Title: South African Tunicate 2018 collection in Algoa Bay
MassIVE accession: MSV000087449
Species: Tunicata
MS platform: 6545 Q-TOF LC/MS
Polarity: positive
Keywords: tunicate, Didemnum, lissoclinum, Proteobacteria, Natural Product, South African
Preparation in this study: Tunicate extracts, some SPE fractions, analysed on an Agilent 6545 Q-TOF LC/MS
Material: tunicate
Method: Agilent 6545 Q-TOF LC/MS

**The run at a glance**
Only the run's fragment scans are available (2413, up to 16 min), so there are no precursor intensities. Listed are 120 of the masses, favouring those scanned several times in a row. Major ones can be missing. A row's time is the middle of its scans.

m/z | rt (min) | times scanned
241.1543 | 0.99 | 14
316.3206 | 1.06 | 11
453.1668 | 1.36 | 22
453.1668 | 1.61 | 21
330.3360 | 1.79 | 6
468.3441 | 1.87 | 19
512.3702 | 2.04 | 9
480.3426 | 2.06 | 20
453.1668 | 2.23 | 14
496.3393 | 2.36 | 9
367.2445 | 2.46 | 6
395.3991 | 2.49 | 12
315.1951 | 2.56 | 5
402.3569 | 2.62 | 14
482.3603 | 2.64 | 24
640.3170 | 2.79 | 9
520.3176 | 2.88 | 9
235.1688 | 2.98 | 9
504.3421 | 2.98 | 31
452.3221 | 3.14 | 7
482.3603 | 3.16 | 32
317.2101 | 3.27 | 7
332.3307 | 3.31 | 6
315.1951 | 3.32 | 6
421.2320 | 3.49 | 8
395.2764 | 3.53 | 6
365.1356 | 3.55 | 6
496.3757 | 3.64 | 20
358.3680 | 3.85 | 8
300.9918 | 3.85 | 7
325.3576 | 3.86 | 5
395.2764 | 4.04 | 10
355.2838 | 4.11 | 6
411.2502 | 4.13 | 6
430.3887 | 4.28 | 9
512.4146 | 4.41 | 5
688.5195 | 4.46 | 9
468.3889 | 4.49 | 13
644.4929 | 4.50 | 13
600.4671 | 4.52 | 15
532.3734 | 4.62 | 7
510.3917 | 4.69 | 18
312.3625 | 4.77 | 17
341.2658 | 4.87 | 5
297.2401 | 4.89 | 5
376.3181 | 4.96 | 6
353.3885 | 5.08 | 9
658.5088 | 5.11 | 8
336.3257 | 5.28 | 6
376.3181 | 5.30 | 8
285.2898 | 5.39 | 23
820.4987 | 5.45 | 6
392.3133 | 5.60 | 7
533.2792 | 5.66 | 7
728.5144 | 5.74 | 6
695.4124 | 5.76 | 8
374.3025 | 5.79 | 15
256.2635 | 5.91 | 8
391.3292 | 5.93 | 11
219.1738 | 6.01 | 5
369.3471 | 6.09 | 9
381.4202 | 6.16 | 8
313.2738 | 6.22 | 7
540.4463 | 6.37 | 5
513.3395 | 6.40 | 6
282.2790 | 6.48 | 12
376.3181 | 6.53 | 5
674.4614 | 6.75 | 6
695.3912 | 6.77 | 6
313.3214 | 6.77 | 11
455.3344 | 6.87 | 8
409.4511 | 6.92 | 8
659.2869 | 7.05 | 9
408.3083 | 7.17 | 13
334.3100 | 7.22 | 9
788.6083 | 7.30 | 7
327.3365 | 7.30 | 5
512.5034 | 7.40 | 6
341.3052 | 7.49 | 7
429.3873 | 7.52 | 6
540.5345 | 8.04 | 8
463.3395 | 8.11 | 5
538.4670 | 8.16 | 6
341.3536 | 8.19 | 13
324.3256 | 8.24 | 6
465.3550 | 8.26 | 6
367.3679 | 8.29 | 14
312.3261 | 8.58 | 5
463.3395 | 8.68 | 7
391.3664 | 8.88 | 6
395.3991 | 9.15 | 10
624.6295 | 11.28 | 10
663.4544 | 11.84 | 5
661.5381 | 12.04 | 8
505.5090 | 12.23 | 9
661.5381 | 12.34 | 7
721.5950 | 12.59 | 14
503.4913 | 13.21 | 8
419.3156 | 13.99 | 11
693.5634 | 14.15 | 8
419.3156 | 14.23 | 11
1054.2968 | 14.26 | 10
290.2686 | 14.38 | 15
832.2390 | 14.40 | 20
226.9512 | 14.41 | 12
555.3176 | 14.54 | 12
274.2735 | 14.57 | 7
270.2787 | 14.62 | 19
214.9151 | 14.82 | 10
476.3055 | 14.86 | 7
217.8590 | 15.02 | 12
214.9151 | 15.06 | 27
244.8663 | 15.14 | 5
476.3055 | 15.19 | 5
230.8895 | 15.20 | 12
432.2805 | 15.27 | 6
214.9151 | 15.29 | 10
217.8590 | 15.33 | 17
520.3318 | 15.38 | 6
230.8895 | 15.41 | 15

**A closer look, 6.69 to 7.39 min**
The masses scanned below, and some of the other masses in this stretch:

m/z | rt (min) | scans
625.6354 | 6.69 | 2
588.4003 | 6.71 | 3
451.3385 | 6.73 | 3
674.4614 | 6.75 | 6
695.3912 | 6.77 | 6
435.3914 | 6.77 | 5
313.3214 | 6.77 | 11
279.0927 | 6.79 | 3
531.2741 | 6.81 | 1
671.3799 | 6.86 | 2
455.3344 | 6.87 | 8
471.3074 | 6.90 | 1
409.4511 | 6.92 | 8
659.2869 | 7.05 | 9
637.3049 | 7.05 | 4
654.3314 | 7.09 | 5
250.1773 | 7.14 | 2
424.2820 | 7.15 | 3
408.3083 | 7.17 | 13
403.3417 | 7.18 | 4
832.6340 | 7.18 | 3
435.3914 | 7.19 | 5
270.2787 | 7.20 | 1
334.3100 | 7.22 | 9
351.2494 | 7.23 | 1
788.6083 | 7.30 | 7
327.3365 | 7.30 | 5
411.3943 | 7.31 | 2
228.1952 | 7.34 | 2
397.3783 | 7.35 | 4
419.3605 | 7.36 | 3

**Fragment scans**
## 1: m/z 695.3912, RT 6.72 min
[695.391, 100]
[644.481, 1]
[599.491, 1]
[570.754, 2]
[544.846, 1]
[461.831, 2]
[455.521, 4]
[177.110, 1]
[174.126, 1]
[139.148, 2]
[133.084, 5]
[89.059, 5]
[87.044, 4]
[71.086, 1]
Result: Best ion formula, uncertain: C39H60KO8+. Another ion of the same compound would help confirm this.

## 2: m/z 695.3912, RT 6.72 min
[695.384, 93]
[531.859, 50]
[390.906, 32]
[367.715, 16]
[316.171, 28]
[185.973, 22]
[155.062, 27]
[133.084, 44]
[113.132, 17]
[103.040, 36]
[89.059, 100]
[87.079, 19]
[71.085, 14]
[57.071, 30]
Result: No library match. Formula: undetermined. By mass alone: 113.132 C8H17+, 89.059 C4H9O2+, 71.085 C5H11+. Possible markers: 89.059 (polyethylene glycol unit).

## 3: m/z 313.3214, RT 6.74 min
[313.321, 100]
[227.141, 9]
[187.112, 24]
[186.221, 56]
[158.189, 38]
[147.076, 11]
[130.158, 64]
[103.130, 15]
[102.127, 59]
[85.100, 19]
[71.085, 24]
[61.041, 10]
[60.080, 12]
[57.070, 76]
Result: Ion C19H41N2O+, likely [M+H]+ of C19H40N2O; structure open. This scan alone may not settle the call. (p = 0.74).
Candidates for C19H40N2O [M+H]+, with the chance of each:
- 0.12 N-[3-(dimethylamino)propyl]tetradecanamide, CCCCCCCCCCCCCC(=O)NCCCN(C)C
- 0.11 octadecylurea, CCCCCCCCCCCCCCCCCCNC(N)=O
- 0.77 none of these

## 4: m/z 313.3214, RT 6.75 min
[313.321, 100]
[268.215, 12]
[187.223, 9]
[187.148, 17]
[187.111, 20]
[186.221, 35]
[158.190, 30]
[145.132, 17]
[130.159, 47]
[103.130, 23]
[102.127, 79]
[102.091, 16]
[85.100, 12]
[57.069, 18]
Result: Best ion formula, uncertain: C19H41N2O+. (p = 0.84).
Candidates for C19H40N2O [M+H]+, with the chance of each:
- 0.14 1-dodecyl-3-hexylurea, CCCCCCCCCCCCNC(=O)NCCCCCC
- 0.05 1-(3,3-dimethylbutyl)-3-dodecylurea, CCCCCCCCCCCCNC(=O)NCCC(C)(C)C
- 0.03 1-decyl-3-octylurea, CCCCCCCCCCNC(=O)NCCCCCCCC
- 0.78 none of these

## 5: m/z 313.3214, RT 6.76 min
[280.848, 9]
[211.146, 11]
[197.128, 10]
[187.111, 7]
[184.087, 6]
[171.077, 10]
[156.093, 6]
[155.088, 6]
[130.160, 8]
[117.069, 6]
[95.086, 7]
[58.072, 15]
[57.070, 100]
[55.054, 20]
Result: Ion C19H41N2O+, likely [M+H]+ of C19H40N2O; structure open. (p = 0.80).
Candidates for C19H40N2O [M+H]+, with the chance of each:
- 0.14 N-[3-(dimethylamino)propyl]tetradecanamide, CCCCCCCCCCCCCC(=O)NCCCN(C)C
- 0.14 octadecylurea, CCCCCCCCCCCCCCCCCCNC(N)=O
- 0.72 none of these

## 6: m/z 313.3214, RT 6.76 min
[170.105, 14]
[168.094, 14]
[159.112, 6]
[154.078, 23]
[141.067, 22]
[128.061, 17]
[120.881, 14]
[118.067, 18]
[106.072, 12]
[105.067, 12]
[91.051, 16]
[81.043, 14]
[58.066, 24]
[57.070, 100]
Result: Best ion formula, uncertain: C19H41N2O+.

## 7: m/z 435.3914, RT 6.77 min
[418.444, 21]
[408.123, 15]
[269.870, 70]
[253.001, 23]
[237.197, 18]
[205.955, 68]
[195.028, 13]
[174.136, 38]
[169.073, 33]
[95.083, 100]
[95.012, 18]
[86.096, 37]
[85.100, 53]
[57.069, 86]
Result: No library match. Formula: undetermined. By mass alone: 95.012 C5H3O2+, 86.096 C5H12N+, 57.069 C4H9+. Possible markers: 86.096 (leucine or isoleucine immonium).

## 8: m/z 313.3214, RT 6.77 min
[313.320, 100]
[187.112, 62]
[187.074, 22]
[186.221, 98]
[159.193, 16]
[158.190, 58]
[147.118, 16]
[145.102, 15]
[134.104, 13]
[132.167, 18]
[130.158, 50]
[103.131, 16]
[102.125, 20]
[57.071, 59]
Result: Ion C19H41N2O+, likely [M+H]+ of C19H40N2O; structure open. (p = 0.70)

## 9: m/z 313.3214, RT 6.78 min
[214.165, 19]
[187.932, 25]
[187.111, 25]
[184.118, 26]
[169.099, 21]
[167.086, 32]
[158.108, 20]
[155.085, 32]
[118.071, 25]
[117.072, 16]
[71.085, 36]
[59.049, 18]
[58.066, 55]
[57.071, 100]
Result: Best ion formula, uncertain: C19H41N2O+.

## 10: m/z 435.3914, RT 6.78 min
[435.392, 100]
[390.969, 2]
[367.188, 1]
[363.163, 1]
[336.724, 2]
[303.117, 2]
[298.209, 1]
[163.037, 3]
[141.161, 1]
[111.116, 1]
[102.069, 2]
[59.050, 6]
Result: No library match. Formula: undetermined. By mass alone: 111.116 C8H15+, 59.050 C3H7O+.

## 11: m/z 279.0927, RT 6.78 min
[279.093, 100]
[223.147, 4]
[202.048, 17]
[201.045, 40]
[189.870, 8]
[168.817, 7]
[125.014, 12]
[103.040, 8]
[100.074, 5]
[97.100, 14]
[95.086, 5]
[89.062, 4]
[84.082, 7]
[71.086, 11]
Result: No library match. Formula: undetermined. Precursor loses C6H6 to 201.045. By mass alone: 71.086 C5H11+.

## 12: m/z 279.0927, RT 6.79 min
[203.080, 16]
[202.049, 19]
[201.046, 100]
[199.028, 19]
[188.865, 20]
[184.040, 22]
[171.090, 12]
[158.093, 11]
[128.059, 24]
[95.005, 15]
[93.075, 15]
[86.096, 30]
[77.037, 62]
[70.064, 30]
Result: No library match. Formula: undetermined. Precursor loses C6H6 to 201.046. By mass alone: 70.064 C4H8N+. Possible markers: 70.064 (proline immonium).

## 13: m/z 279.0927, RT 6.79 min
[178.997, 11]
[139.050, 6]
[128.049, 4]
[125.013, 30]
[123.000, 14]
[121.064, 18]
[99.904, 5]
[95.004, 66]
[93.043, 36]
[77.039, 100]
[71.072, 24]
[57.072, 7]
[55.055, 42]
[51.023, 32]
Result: Best ion formula, uncertain: C18H16OP+.

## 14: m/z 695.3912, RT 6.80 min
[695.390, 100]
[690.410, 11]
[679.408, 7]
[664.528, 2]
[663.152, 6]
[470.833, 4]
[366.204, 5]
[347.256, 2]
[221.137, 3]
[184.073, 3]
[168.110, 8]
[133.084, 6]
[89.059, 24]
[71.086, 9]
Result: Best ion formula, uncertain: C39H60KO8+. Another ion of the same compound would help confirm this.

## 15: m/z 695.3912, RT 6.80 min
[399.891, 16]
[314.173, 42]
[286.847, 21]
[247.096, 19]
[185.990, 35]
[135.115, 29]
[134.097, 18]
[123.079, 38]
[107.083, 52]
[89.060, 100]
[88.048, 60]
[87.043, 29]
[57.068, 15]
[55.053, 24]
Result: Best ion formula, uncertain: C39H60KO8+. Another ion of the same compound would help confirm this.

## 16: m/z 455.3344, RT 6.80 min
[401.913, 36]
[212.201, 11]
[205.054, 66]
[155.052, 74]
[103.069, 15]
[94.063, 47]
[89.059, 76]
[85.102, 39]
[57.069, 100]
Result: Best ion formula, uncertain: C24H48NaO6+. This scan alone may not settle the call.

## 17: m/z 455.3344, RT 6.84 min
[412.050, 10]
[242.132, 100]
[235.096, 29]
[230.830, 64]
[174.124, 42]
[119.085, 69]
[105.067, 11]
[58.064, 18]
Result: Best ion formula, uncertain: C24H48NaO6+. This scan alone may not settle the call.

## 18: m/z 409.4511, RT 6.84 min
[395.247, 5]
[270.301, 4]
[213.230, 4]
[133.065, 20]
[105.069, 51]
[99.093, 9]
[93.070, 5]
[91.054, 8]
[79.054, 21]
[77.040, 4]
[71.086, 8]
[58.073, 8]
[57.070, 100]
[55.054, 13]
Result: Ion C27H57N2+, likely [M+H]+ of C27H56N2; structure open. (p = 0.72)

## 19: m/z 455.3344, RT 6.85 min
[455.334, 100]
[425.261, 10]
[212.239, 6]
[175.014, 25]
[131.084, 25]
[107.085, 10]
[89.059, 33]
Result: Best ion formula, uncertain: C24H48NaO6+. This scan alone may not settle the call. (p = 0.83).
Candidates for C24H48O6 [M+Na]+, with the chance of each:
- 0.13 3-(2,3-Dihydroxypropoxy)-2-hydroxypropyl stearate, CCCCCCCCCCCCCCCCCC(=O)OCC(O)COCC(O)CO
- 0.05 2-(hydroxymethyl)-6-(16-methylheptadecoxy)oxane-3,4,5-triol, CC(C)CCCCCCCCCCCCCCCOC1OC(CO)C(O)C(O)C1O
- 0.82 none of these

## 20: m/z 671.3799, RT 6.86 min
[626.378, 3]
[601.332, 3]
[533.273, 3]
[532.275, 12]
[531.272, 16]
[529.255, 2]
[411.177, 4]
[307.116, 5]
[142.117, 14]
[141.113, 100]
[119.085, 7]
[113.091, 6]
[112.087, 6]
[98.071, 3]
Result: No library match. Formula: undetermined. By mass alone: 141.113 C6H13N4+, 119.085 C9H11+, 112.087 C5H10N3+.

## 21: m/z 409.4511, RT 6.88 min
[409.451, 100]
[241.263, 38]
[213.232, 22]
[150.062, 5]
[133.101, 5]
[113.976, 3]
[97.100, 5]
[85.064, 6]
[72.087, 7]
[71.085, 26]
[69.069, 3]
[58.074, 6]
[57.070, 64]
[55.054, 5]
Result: Ion C27H57N2+, likely [M+H]+ of C27H56N2; structure open. (p = 0.85)

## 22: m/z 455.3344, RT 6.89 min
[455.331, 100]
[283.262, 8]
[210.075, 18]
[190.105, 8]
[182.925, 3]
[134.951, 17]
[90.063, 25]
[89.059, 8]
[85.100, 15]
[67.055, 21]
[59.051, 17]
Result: Best ion formula, uncertain: C24H48NaO6+. This scan alone may not settle the call.

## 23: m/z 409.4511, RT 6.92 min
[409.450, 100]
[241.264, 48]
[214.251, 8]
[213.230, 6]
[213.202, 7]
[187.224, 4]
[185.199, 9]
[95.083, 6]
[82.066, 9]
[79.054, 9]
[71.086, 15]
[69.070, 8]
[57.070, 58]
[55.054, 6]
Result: Ion C27H57N2+, likely [M+H]+ of C27H56N2; structure open. (p = 0.83)

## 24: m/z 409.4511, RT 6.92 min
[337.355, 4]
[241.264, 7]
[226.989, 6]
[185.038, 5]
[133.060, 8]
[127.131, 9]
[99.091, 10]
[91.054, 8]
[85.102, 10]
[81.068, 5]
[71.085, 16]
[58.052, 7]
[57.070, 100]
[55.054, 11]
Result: Best ion formula, uncertain: C27H57N2+. (p = 0.64).
Candidates for C27H56N2 [M+H]+, with the chance of each:
- 0.14 1-N',1-N'-didodecylprop-1-ene-1,1-diamine, CC=C(N)N(CCCCCCCCCCCC)CCCCCCCCCCCC
- 0.86 none of these

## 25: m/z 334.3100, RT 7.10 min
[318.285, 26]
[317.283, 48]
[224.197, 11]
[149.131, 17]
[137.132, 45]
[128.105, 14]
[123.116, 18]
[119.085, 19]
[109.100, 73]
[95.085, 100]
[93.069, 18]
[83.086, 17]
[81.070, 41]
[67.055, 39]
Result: Composition C22H40NO+; not identified further. (p = 0.99)

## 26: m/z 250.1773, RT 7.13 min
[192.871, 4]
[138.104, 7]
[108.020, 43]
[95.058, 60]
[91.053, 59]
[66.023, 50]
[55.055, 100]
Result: Composition C13H25NNaO2+; not identified further. Another ion of the same compound would help confirm this. (p = 0.96)

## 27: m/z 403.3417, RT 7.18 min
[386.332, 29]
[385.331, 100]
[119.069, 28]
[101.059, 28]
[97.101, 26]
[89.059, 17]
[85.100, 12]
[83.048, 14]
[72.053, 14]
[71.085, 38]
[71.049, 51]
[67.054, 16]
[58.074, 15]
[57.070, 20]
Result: Composition C23H47O5+; not identified further. (p = 0.90).
Candidates for C23H46O5 [M+H]+, with the chance of each:
- 0.26 [3-hydroxy-2,2-bis(hydroxymethyl)propyl] octadecanoate, CCCCCCCCCCCCCCCCCC(=O)OCC(CO)(CO)CO
- 0.18 [2-hydroxy-3-(2-hydroxyethoxy)propyl] octadecanoate, CCCCCCCCCCCCCCCCCC(=O)OCC(O)COCCO
- 0.04 CCCCCCCCCCCCCCC(CC)C(=O)OCC(CO)(CO)CO
- 0.04 CC(C)CCCCCCCCCCCCCCC(=O)OCC(CO)(CO)CO
- 0.04 [3-hydroxy-2,2-bis(hydroxymethyl)propyl] 2-octyldecanoate, CCCCCCCCC(CCCCCCCC)C(=O)OCC(CO)(CO)CO
- 0.44 none of these

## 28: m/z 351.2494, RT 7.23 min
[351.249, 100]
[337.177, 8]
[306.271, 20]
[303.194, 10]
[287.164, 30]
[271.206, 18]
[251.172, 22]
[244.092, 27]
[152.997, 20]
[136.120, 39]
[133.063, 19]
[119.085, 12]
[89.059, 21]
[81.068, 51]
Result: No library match. Formula: undetermined. By mass alone: 119.085 C9H11+, 89.059 C4H9O2+. Possible markers: 89.059 (polyethylene glycol unit).

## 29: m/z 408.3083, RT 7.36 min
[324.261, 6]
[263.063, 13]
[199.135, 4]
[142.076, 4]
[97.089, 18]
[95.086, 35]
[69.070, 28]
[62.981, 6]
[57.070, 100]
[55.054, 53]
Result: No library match. Formula: undetermined. By mass alone: 95.086 C7H11+, 69.070 C5H9+, 57.070 C4H9+, 55.054 C4H7+.

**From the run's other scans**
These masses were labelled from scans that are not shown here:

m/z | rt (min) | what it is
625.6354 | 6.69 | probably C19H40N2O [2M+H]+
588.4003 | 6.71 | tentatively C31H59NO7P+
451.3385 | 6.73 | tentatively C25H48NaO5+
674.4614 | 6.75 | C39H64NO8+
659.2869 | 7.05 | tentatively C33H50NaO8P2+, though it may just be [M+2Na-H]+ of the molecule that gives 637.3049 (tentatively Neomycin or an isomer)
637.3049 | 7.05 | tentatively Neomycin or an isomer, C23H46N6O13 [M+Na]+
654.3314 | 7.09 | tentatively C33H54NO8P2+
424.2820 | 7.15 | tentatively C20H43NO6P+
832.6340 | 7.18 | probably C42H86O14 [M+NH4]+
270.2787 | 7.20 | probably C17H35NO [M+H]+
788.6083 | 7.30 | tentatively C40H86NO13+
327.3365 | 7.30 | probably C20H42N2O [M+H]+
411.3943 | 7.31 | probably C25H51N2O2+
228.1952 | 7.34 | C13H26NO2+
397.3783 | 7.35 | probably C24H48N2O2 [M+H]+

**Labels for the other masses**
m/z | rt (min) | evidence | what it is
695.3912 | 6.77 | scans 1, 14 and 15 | tentatively C39H60KO8+
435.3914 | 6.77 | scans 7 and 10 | unlabelled
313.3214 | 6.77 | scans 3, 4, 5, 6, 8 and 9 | probably C19H40N2O [M+H]+
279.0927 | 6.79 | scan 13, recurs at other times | tentatively C18H16OP+ (perhaps background, or a peak's tail)
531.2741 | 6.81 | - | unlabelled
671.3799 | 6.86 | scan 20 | unlabelled
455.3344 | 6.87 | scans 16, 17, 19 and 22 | tentatively C24H48NaO6+
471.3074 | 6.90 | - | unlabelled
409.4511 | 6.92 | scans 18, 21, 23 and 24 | probably C27H56N2 [M+H]+
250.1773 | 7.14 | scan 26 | probably C13H25NNaO2+
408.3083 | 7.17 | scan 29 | unlabelled
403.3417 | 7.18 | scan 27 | C23H47O5+
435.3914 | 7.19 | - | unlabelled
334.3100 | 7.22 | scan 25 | C22H40NO+
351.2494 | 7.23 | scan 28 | unlabelled
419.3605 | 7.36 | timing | probably [M+Na]+ of the molecule that gives 397.3783 (C24H48N2O2)

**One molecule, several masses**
- At 7.35 min, 2 masses probably come from one molecule, C24H48N2O2: 397.3783 [M+H]+ and 419.3605 [M+Na]+.